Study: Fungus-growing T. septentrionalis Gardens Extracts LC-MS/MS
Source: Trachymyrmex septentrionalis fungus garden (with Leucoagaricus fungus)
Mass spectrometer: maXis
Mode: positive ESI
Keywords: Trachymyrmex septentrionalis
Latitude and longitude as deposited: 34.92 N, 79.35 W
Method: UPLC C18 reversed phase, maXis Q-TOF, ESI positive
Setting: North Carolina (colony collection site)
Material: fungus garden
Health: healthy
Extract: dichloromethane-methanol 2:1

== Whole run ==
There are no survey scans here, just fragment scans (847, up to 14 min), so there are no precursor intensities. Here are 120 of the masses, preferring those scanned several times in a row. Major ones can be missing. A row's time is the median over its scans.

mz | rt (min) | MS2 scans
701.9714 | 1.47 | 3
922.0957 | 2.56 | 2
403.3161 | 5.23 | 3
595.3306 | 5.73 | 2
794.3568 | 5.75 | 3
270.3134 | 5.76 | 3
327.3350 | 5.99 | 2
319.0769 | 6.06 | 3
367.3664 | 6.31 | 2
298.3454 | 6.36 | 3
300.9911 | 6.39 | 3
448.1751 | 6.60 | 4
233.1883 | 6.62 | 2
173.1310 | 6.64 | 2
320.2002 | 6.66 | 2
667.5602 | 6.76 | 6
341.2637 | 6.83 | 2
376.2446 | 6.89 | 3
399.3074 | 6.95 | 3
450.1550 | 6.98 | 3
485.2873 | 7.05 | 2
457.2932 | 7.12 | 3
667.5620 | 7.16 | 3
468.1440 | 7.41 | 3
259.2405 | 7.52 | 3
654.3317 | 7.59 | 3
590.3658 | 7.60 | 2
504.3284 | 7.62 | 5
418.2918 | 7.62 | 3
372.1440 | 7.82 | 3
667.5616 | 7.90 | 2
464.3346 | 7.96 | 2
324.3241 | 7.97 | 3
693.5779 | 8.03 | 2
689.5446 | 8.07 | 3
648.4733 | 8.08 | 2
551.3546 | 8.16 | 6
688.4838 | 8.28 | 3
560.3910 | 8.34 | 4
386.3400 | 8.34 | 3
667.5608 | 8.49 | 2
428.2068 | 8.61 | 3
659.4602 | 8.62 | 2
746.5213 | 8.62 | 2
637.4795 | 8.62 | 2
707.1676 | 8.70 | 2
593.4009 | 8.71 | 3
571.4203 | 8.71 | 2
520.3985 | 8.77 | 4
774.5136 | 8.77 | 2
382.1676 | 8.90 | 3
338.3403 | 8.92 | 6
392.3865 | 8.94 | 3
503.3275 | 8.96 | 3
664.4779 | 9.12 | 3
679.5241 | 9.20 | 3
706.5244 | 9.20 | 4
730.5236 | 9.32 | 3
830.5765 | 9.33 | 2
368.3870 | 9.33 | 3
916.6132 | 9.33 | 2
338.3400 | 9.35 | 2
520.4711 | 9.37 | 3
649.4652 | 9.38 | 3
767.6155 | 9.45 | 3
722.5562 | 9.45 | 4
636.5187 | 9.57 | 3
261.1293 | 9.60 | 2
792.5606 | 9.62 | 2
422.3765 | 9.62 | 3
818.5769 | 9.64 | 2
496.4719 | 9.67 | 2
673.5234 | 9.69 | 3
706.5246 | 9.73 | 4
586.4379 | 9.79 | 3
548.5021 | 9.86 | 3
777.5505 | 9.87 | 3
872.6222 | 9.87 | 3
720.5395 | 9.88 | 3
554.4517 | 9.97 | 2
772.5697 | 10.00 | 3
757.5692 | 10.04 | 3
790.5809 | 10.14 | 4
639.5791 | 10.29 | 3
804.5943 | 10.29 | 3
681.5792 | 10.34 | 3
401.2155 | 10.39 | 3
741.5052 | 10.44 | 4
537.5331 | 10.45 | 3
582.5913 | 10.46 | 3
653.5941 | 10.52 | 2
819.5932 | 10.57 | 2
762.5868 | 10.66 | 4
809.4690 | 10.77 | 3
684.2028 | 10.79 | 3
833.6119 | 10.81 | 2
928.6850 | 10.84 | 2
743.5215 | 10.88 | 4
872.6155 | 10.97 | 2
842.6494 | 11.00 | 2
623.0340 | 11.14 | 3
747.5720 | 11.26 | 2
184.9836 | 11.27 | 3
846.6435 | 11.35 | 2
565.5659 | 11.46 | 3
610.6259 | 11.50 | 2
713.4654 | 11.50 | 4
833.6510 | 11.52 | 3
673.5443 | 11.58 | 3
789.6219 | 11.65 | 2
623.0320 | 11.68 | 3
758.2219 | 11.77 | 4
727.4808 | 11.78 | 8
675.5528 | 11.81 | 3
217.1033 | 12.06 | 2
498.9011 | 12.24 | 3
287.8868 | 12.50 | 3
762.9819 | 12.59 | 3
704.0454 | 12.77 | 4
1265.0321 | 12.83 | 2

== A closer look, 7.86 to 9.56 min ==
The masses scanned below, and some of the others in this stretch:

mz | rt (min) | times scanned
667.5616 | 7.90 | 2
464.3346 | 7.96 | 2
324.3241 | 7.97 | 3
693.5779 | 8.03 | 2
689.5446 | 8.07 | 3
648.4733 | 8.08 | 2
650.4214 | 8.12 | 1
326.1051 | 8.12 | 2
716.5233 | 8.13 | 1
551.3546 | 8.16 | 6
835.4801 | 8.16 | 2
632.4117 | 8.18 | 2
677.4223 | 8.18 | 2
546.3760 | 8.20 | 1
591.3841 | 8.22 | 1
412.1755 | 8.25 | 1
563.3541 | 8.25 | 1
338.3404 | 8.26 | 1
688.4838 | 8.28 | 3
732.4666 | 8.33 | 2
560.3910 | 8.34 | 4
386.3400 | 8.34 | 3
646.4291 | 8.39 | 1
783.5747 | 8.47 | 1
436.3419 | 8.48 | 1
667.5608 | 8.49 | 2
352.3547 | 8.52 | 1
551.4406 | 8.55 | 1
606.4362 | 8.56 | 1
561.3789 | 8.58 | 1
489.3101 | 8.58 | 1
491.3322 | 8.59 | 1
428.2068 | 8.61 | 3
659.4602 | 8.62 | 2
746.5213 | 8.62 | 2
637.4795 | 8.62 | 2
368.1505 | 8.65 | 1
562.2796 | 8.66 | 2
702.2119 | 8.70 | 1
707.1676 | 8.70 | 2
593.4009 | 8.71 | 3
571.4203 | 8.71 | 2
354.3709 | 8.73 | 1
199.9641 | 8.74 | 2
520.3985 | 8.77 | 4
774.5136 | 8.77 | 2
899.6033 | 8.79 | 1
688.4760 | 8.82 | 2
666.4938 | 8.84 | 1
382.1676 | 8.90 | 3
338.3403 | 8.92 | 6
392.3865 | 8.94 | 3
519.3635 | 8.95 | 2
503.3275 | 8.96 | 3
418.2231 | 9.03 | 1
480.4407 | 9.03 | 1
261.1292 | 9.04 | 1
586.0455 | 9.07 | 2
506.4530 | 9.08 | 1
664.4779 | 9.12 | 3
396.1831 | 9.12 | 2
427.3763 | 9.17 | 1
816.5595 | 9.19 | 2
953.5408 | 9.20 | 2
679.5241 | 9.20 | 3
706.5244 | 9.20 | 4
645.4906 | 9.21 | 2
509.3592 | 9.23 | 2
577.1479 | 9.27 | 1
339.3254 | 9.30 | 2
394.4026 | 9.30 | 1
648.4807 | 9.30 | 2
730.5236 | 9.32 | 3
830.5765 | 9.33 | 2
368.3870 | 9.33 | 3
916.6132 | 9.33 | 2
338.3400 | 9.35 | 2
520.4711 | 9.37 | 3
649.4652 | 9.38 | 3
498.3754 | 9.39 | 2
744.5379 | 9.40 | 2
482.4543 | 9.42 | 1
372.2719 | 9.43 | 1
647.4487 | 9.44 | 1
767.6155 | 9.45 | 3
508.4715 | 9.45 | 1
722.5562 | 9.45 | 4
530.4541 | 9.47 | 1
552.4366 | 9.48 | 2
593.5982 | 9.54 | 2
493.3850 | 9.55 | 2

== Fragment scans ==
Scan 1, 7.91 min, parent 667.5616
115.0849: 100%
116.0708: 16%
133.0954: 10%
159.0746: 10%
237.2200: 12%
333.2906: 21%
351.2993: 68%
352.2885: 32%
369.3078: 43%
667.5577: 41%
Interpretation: C39H75N2O6+; most likely C39H74N2O6 as [M+H]+. No structure assigned.

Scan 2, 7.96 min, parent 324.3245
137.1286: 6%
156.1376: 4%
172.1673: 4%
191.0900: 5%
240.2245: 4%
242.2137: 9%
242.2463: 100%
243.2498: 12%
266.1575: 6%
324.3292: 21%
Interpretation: C21H42NO+; most likely C21H41NO as [M+H]+. No structure assigned. A better scan would help confirm this. Confidence 0.92.
Assigned peaks: 324.3292 = C21H42NO+ precursor; 242.2463 = C15H32NO+ (C6H10 lost); 156.1376 = C9H18NO+ (C12H24 lost)
Structure candidates for C21H41NO [M+H]+, most likely first: 20% CCCCCCCCCCCCCCC(=O)NC1CCCCC1 (in silico); 80% something else

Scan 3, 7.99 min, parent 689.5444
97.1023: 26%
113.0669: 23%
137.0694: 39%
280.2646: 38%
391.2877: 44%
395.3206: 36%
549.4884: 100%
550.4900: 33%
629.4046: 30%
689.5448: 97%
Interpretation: C39H74N2NaO6+; most likely C39H74N2O6 as [M+Na]+. No structure assigned. Confidence 0.75. Class: Carboxylic acids and derivatives. This ion alone may not settle the call.
Assigned peaks: 689.5448 = C39H74N2NaO6+ precursor; 391.2877 = C24H39O4+; 280.2646 = C18H34NO+; 137.0694 = C5H10N2NaO+; 97.1023 = C7H13+

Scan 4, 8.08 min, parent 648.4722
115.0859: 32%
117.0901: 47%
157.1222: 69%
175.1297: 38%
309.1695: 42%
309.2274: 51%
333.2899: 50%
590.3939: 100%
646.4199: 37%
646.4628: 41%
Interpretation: Low-mass fragments fit 115.0859 C5H11N2O+. Formula: undetermined. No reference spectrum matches.

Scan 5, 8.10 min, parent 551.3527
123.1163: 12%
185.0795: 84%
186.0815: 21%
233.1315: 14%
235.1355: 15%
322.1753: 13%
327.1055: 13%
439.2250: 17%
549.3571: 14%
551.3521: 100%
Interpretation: C29H52NaO8+; most likely C29H52O8 as [M+Na]+. No structure assigned. A better scan would help confirm this. Confidence 0.75.
Assigned peaks: 551.3521 = C29H52NaO8+ precursor; 327.1055 = C13H20NaO8+; 185.0795 = C7H14NaO4+; 123.1163 = C9H15+

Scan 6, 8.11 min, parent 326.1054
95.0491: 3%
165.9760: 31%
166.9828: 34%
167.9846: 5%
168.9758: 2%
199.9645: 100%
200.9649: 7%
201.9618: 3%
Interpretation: Best ion formula, uncertain: C16H24NS3+. Confidence 0.53.
Assigned peaks: 199.9645 = C7H6NS3+ (C9H18 lost)

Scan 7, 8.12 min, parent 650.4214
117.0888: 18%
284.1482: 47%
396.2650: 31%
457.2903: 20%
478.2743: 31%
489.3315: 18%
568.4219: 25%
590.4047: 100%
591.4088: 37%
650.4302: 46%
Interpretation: Mass differences fit C2H4O2 to 590.4047. Formula: undetermined. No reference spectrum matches.

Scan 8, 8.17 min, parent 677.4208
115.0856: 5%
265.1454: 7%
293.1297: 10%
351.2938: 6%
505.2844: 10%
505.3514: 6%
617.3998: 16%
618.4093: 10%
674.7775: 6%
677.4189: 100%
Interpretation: Mass differences fit C2H4O2 to 617.3998. Low-mass fragments fit 115.0856 C5H11N2O+. Formula: undetermined. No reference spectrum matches.

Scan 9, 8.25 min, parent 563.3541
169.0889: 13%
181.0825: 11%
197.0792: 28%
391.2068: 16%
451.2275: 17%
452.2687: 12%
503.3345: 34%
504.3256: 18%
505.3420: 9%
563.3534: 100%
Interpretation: Mass differences fit C2H4O2 to 503.3345. Formula: undetermined. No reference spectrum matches.

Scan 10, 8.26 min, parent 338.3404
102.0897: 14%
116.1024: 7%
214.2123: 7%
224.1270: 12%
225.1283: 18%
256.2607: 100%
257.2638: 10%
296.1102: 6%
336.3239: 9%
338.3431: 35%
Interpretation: Best ion formula, uncertain: C22H44NO+. Much of the strong signal is not assigned to this ion.

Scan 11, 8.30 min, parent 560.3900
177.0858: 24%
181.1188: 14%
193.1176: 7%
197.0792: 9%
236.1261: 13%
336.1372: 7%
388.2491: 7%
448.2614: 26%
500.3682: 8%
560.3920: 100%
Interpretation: Best ion formula, uncertain: C31H55NNaO6+. A better scan would help confirm this.

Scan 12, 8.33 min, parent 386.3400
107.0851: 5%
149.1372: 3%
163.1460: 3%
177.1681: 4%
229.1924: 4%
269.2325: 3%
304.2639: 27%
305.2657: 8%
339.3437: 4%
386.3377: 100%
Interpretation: Formula: undetermined. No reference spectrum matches.

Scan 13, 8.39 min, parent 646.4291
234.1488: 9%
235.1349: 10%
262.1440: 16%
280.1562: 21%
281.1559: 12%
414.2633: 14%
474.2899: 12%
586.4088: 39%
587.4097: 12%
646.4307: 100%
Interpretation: Best ion formula, uncertain: C35H61NNaO8+. Confidence 0.69.
Assigned peaks: 646.4307 = C35H61NNaO8+ precursor; 586.4088 = C33H57NNaO6+ (C2H4O2 lost); 414.2633 = C23H37NNaO4+; 281.1559 = C19H21O2+; 280.1562 = C15H22NO4+; 262.1440 = C15H20NO3+; 235.1349 = C14H19O3+; 234.1488 = C14H20NO2+

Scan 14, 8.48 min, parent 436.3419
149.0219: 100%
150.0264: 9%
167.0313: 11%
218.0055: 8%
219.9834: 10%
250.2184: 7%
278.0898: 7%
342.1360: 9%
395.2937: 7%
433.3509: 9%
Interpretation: Best ion formula, uncertain: C26H46NO4+. A better scan would help confirm this.

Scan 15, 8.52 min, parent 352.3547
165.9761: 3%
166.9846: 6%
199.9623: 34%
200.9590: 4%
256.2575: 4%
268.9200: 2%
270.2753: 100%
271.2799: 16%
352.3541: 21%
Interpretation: Composition C23H46NO+; not identified further. A better scan would help confirm this. Much of the strong signal is not assigned to this ion.

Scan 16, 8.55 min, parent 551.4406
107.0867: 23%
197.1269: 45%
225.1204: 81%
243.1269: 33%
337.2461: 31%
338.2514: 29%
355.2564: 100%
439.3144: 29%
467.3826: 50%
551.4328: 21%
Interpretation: Low-mass fragments fit 107.0867 C8H11+. Formula: undetermined. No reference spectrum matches.

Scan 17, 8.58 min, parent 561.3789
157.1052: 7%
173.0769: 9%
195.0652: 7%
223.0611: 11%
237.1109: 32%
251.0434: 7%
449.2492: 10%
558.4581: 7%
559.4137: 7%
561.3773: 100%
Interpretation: Formula: undetermined. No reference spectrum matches.

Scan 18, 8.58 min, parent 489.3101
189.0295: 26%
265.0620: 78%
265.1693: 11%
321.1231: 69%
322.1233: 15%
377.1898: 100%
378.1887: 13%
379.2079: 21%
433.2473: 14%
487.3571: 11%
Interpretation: Best ion formula, uncertain: C29H46O4P+. A better scan would help confirm this. Confidence 0.70.
Assigned peaks: 433.2473 = C25H38O4P+ (C4H8 lost); 377.1898 = C21H30O4P+ (C8H16 lost); 321.1231 = C17H22O4P+ (C12H24 lost); 265.0620 = C13H14O4P+

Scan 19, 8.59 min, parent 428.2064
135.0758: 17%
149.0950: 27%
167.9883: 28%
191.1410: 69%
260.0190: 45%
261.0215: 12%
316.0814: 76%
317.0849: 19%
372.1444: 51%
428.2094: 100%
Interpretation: C25H34NOS2+; most likely C25H33NOS2 as [M+H]+. No structure assigned. Confidence 0.91. Class: Benzothiazoles.
Assigned peaks: 428.2094 = C25H34NOS2+ precursor; 372.1444 = C21H26NOS2+ (C4H8 lost); 316.0814 = C17H18NOS2+ (C8H16 lost); 260.0190 = C13H10NOS2+ (C12H24 lost); 149.0950 = C10H13O+

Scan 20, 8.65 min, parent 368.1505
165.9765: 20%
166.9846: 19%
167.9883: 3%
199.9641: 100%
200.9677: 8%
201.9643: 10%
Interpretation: Best ion formula, uncertain: C19H30NS3+.

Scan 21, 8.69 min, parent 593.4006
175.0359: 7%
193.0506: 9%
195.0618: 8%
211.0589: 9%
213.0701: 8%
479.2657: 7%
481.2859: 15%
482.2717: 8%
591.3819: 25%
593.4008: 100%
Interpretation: Composition C32H58NaO8+; not identified further. A better scan would help confirm this.

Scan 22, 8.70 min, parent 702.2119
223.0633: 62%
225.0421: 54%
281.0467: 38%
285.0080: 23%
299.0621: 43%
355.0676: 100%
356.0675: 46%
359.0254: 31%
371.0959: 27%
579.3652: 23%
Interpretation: Reads as siloxane background ion. A better scan would help confirm this. Confidence 0.93.

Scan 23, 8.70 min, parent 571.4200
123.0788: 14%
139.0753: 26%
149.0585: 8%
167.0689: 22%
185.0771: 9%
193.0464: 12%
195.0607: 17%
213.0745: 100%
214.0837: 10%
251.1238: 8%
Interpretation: Tentatively tris(2-ethylhexyl) 2-acetyloxypropane-1,2,3-tricarboxylate, CCCCC(CC)COC(=O)CC(CC(=O)OCC(CC)CCCC)(OC(C)=O)C(=O)OCC(CC)CCCC (C32H58O8, [M+H]+). This ion alone may not settle the call. Confidence 0.51.
Assigned peaks: 213.0745 = C10H13O5+; 139.0753 = C8H11O2+

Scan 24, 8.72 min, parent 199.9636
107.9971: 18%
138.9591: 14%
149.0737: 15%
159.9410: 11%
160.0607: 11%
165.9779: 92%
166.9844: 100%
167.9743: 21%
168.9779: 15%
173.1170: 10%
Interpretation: Reads as inorganic or metal-containing ion. Confidence 0.80.

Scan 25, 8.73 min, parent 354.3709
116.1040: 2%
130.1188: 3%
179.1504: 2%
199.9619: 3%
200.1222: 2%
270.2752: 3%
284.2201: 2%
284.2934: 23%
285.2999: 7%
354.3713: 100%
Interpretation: Tentatively amylamine-C18:0, CCCCCCCCCCCCCCCCCC(=O)NCCCCC or a related isomer (C23H47NO, [M+H]+). A better scan would help confirm this. Confidence 0.68.
Assigned peaks: 354.3713 = C23H48NO+ precursor; 284.2934 = C18H38NO+ (C5H10 lost)

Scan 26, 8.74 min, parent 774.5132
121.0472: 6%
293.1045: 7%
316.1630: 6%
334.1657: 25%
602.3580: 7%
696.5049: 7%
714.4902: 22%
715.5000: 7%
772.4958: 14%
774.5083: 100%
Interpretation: Mass differences fit C2H4O2 to 714.4902. Formula: undetermined. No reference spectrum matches.

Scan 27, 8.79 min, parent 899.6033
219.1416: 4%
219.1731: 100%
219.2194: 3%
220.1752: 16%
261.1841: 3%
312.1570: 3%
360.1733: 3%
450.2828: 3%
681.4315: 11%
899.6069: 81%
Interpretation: Best ion formula, uncertain: C56H83O9+. Confidence 0.67.
Assigned peaks: 899.6069 = C56H83O9+ precursor; 681.4315 = C41H61O8+; 219.1731 = C15H23O+
Structure candidates for C56H84O10 [M+H-H2O]+, most likely first: 32% CC(C)(C)c1cc(CCC(=O)OCC(CO)(COC(=O)CCc2cc(C(C)(C)C)c(O)c(C(C)(C)C)c2)COC(=O)CCc2cc(C(C)(C)C)c(O)c(C(C)(C)C)c2)cc(C(C)(C)C)c1O; 68% something else

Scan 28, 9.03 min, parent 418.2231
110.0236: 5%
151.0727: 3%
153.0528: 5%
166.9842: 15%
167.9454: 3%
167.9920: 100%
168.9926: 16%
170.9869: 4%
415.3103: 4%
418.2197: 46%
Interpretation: Low-mass fragments fit 110.0236 C5H4NO2+. Candidate ion formulas, none certain: C18H37NNaO6S+, score 0.35. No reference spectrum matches.

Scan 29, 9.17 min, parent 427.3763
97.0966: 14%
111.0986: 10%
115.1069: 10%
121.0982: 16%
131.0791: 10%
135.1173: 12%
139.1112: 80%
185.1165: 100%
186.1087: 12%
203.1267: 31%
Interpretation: C26H51O4+; most likely C26H50O4 as [M+H]+. No structure assigned. Confidence 0.91. Class: Fatty Acyls.
Assigned peaks: 203.1267 = C10H19O4+; 185.1165 = C10H17O3+; 139.1112 = C9H15O+; 135.1173 = C10H15+
Structure candidates for C26H50O4 [M+H]+, most likely first: 6% Dioctyl sebacate, CCCCCCCCOC(=O)CCCCCCCCC(=O)OCCCCCCCC; 4% bis (2ethylhexyl) sebacate, CCCCC(CC)COC(=O)CCCCCCCCC(=O)OCC(CC)CCCC; 90% something else

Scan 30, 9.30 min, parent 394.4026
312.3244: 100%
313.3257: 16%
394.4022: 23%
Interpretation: C26H52NO+; most likely C26H51NO as [M+H]+. No structure assigned. Confidence 0.94. Class: Fatty Acyls.
Assigned peaks: 394.4022 = C26H52NO+ precursor; 312.3244 = C20H42NO+ (C6H10 lost)
Structure candidates for C26H51NO [M+H]+, most likely first: 17% CCCCCCCCCCCCCCCCCCCC(=O)NC1CCCCC1 (in silico); 83% something else

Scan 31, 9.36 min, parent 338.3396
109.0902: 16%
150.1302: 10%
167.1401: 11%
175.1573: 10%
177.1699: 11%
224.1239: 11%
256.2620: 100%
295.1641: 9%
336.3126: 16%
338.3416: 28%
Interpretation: Tentatively N-cyclohexylhexadecanamide, CCCCCCCCCCCCCCCC(=O)NC1CCCCC1 or a related isomer (C22H43NO, [M+H]+). A better scan would help confirm this. Confidence 0.65.
Assigned peaks: 338.3416 = C22H44NO+ precursor; 256.2620 = C16H34NO+ (C6H10 lost)

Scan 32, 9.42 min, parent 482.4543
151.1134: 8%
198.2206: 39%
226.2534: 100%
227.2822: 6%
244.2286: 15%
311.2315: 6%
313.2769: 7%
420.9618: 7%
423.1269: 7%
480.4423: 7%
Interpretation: C30H60NO3+; most likely C30H59NO3 as [M+H]+. No structure assigned. A better scan would help confirm this. Confidence 0.73.
Assigned peaks: 244.2286 = C14H30NO2+; 226.2534 = C15H32N+; 198.2206 = C13H28N+
Structure candidates for C30H59NO3 [M+H]+, most likely first: 13% CCCCCCCCCCCCCCCC(=O)NC(CCCCCCCCCCCC)C(=O)O (in silico); 87% something else

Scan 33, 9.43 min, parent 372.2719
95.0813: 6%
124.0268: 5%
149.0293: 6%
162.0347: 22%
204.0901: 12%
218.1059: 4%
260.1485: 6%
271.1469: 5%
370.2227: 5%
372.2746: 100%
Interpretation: Composition C24H38NS+; not identified further. A better scan would help confirm this.

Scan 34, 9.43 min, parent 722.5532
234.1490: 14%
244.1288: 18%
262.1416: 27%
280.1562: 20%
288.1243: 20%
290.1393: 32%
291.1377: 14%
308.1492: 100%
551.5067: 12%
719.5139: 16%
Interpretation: Candidate ion formulas, none certain: C42H76NO8+, score 0.33. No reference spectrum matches.

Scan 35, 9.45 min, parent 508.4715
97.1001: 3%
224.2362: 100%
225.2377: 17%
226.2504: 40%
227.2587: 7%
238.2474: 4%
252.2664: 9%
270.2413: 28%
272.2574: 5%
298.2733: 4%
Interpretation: A weak lead: Cer 32:2;O2, C32H61NO3, [M+H]+. A better scan would help confirm this. Confidence 0.53.
Assigned peaks: 272.2574 = C16H34NO2+; 270.2413 = C16H32NO2+; 224.2362 = C15H30N+

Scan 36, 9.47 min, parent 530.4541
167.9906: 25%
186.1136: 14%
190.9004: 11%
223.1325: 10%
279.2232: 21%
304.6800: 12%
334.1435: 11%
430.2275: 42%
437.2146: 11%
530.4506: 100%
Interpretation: Appears at about the same time as scan 35, and together they fit one molecule, C32H61NO3, as [M+H]+ there and [M+Na]+ here. So this ion is probably C32H61NNaO3+.

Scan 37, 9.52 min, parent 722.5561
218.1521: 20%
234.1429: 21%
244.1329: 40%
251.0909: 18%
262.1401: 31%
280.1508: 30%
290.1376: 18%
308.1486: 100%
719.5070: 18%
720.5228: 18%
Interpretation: Candidate ion formulas, none certain: C42H76NO8+, score 0.52. Top candidate: [M+H]+ of C42H75NO8. If C42H76NO8+: assigned ions: 308.1486 C16H22NO5+, 290.1376 C16H20NO4+, 251.0909 C13H15O5+, 244.1329 C15H18NO2+. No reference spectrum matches.

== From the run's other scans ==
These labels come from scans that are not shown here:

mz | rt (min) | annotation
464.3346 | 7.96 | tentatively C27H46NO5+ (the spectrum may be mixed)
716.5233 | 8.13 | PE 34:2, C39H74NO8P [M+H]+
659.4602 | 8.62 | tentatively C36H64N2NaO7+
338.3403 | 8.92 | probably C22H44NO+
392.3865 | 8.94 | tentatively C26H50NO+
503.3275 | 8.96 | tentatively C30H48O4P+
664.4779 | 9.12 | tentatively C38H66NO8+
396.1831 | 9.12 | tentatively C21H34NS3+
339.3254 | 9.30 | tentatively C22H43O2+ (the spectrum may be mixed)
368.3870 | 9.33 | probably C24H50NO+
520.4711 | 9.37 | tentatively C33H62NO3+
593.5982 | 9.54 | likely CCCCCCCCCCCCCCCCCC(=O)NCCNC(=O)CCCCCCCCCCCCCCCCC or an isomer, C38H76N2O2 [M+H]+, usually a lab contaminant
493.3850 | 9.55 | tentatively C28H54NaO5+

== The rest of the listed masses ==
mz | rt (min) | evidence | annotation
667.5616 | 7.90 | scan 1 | probably C39H74N2O6 [M+H]+
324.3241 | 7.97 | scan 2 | probably C21H41NO [M+H]+
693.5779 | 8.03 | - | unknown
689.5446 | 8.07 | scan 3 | probably C39H74N2O6 [M+Na]+
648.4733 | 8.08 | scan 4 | unknown
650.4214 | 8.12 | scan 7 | unknown
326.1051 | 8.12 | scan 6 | tentatively C16H24NS3+
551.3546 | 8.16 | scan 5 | probably C29H52O8 [M+Na]+
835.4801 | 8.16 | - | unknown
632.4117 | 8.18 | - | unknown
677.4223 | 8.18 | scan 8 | unknown
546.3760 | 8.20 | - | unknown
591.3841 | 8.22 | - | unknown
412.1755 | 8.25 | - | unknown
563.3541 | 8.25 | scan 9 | unknown
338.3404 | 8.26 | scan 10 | tentatively C22H44NO+ (the spectrum may be mixed)
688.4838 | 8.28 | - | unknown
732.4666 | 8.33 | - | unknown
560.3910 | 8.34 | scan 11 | tentatively C31H55NNaO6+
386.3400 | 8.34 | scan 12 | unknown
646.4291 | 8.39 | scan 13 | tentatively C35H61NNaO8+
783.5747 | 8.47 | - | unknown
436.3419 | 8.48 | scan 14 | tentatively C26H46NO4+
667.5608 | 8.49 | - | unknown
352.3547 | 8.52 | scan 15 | probably C23H46NO+ (the spectrum may be mixed)
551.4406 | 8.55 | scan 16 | unknown
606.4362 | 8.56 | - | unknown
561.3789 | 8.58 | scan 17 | unknown
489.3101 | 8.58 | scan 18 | tentatively C29H46O4P+
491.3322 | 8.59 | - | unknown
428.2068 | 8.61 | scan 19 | probably C25H33NOS2 [M+H]+
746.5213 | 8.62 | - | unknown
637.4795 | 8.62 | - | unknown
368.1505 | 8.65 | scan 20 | tentatively C19H30NS3+
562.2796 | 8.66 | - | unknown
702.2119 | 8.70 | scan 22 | probably a siloxane background ion
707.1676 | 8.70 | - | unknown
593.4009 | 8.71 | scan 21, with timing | probably [M+Na]+ of the molecule that gives 571.4203 (C32H58O8), usually a lab contaminant
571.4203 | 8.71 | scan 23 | tentatively tris(2-ethylhexyl) 2-acetyloxypropane-1,2,3-tricarboxylate, C32H58O8 [M+H]+, usually a lab contaminant
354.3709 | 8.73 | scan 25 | tentatively amylamine-C18:0 or an isomer, C23H47NO [M+H]+
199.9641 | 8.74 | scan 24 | probably an inorganic or metal-containing ion
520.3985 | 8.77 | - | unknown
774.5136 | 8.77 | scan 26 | unknown
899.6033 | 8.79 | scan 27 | tentatively C56H83O9+
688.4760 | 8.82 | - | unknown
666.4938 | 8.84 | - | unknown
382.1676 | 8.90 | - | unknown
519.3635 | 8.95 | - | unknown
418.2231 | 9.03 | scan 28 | unknown
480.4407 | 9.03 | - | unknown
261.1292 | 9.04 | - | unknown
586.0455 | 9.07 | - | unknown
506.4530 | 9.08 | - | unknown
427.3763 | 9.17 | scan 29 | probably C26H50O4 [M+H]+
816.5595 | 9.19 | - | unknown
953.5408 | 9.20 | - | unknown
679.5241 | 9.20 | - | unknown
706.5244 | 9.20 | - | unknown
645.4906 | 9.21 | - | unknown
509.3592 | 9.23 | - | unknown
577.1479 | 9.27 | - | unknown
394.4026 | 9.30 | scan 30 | probably C26H51NO [M+H]+
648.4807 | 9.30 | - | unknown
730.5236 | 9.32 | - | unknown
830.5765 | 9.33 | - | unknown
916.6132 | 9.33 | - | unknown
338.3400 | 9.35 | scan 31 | tentatively N-cyclohexylhexadecanamide or an isomer, C22H43NO [M+H]+, usually a lab contaminant
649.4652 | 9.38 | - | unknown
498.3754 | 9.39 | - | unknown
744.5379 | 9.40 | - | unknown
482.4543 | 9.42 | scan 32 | probably C30H59NO3 [M+H]+
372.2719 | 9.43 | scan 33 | probably C24H38NS+
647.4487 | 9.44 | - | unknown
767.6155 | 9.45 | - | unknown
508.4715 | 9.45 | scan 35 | tentatively Cer 32:2;O2, C32H61NO3 [M+H]+
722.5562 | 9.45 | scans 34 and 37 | unknown
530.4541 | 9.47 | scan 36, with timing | probably [M+Na]+ of the molecule that gives 508.4715 (tentatively Cer 32:2;O2)
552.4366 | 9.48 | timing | probably [M+2Na-H]+ of the molecule that gives 508.4715 (tentatively Cer 32:2;O2)

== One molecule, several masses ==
- At 8.71 min, 2 masses probably come from one molecule, tentatively tris(2-ethylhexyl) 2-acetyloxypropane-1,2,3-tricarboxylate (C32H58O8), usually a lab contaminant: 571.4203 [M+H]+ and 593.4009 [M+Na]+.
- At 9.45 min, 3 masses probably come from one molecule, tentatively Cer 32:2;O2 (C32H61NO3): 508.4715 [M+H]+, 530.4541 [M+Na]+ and 552.4366 [M+2Na-H]+.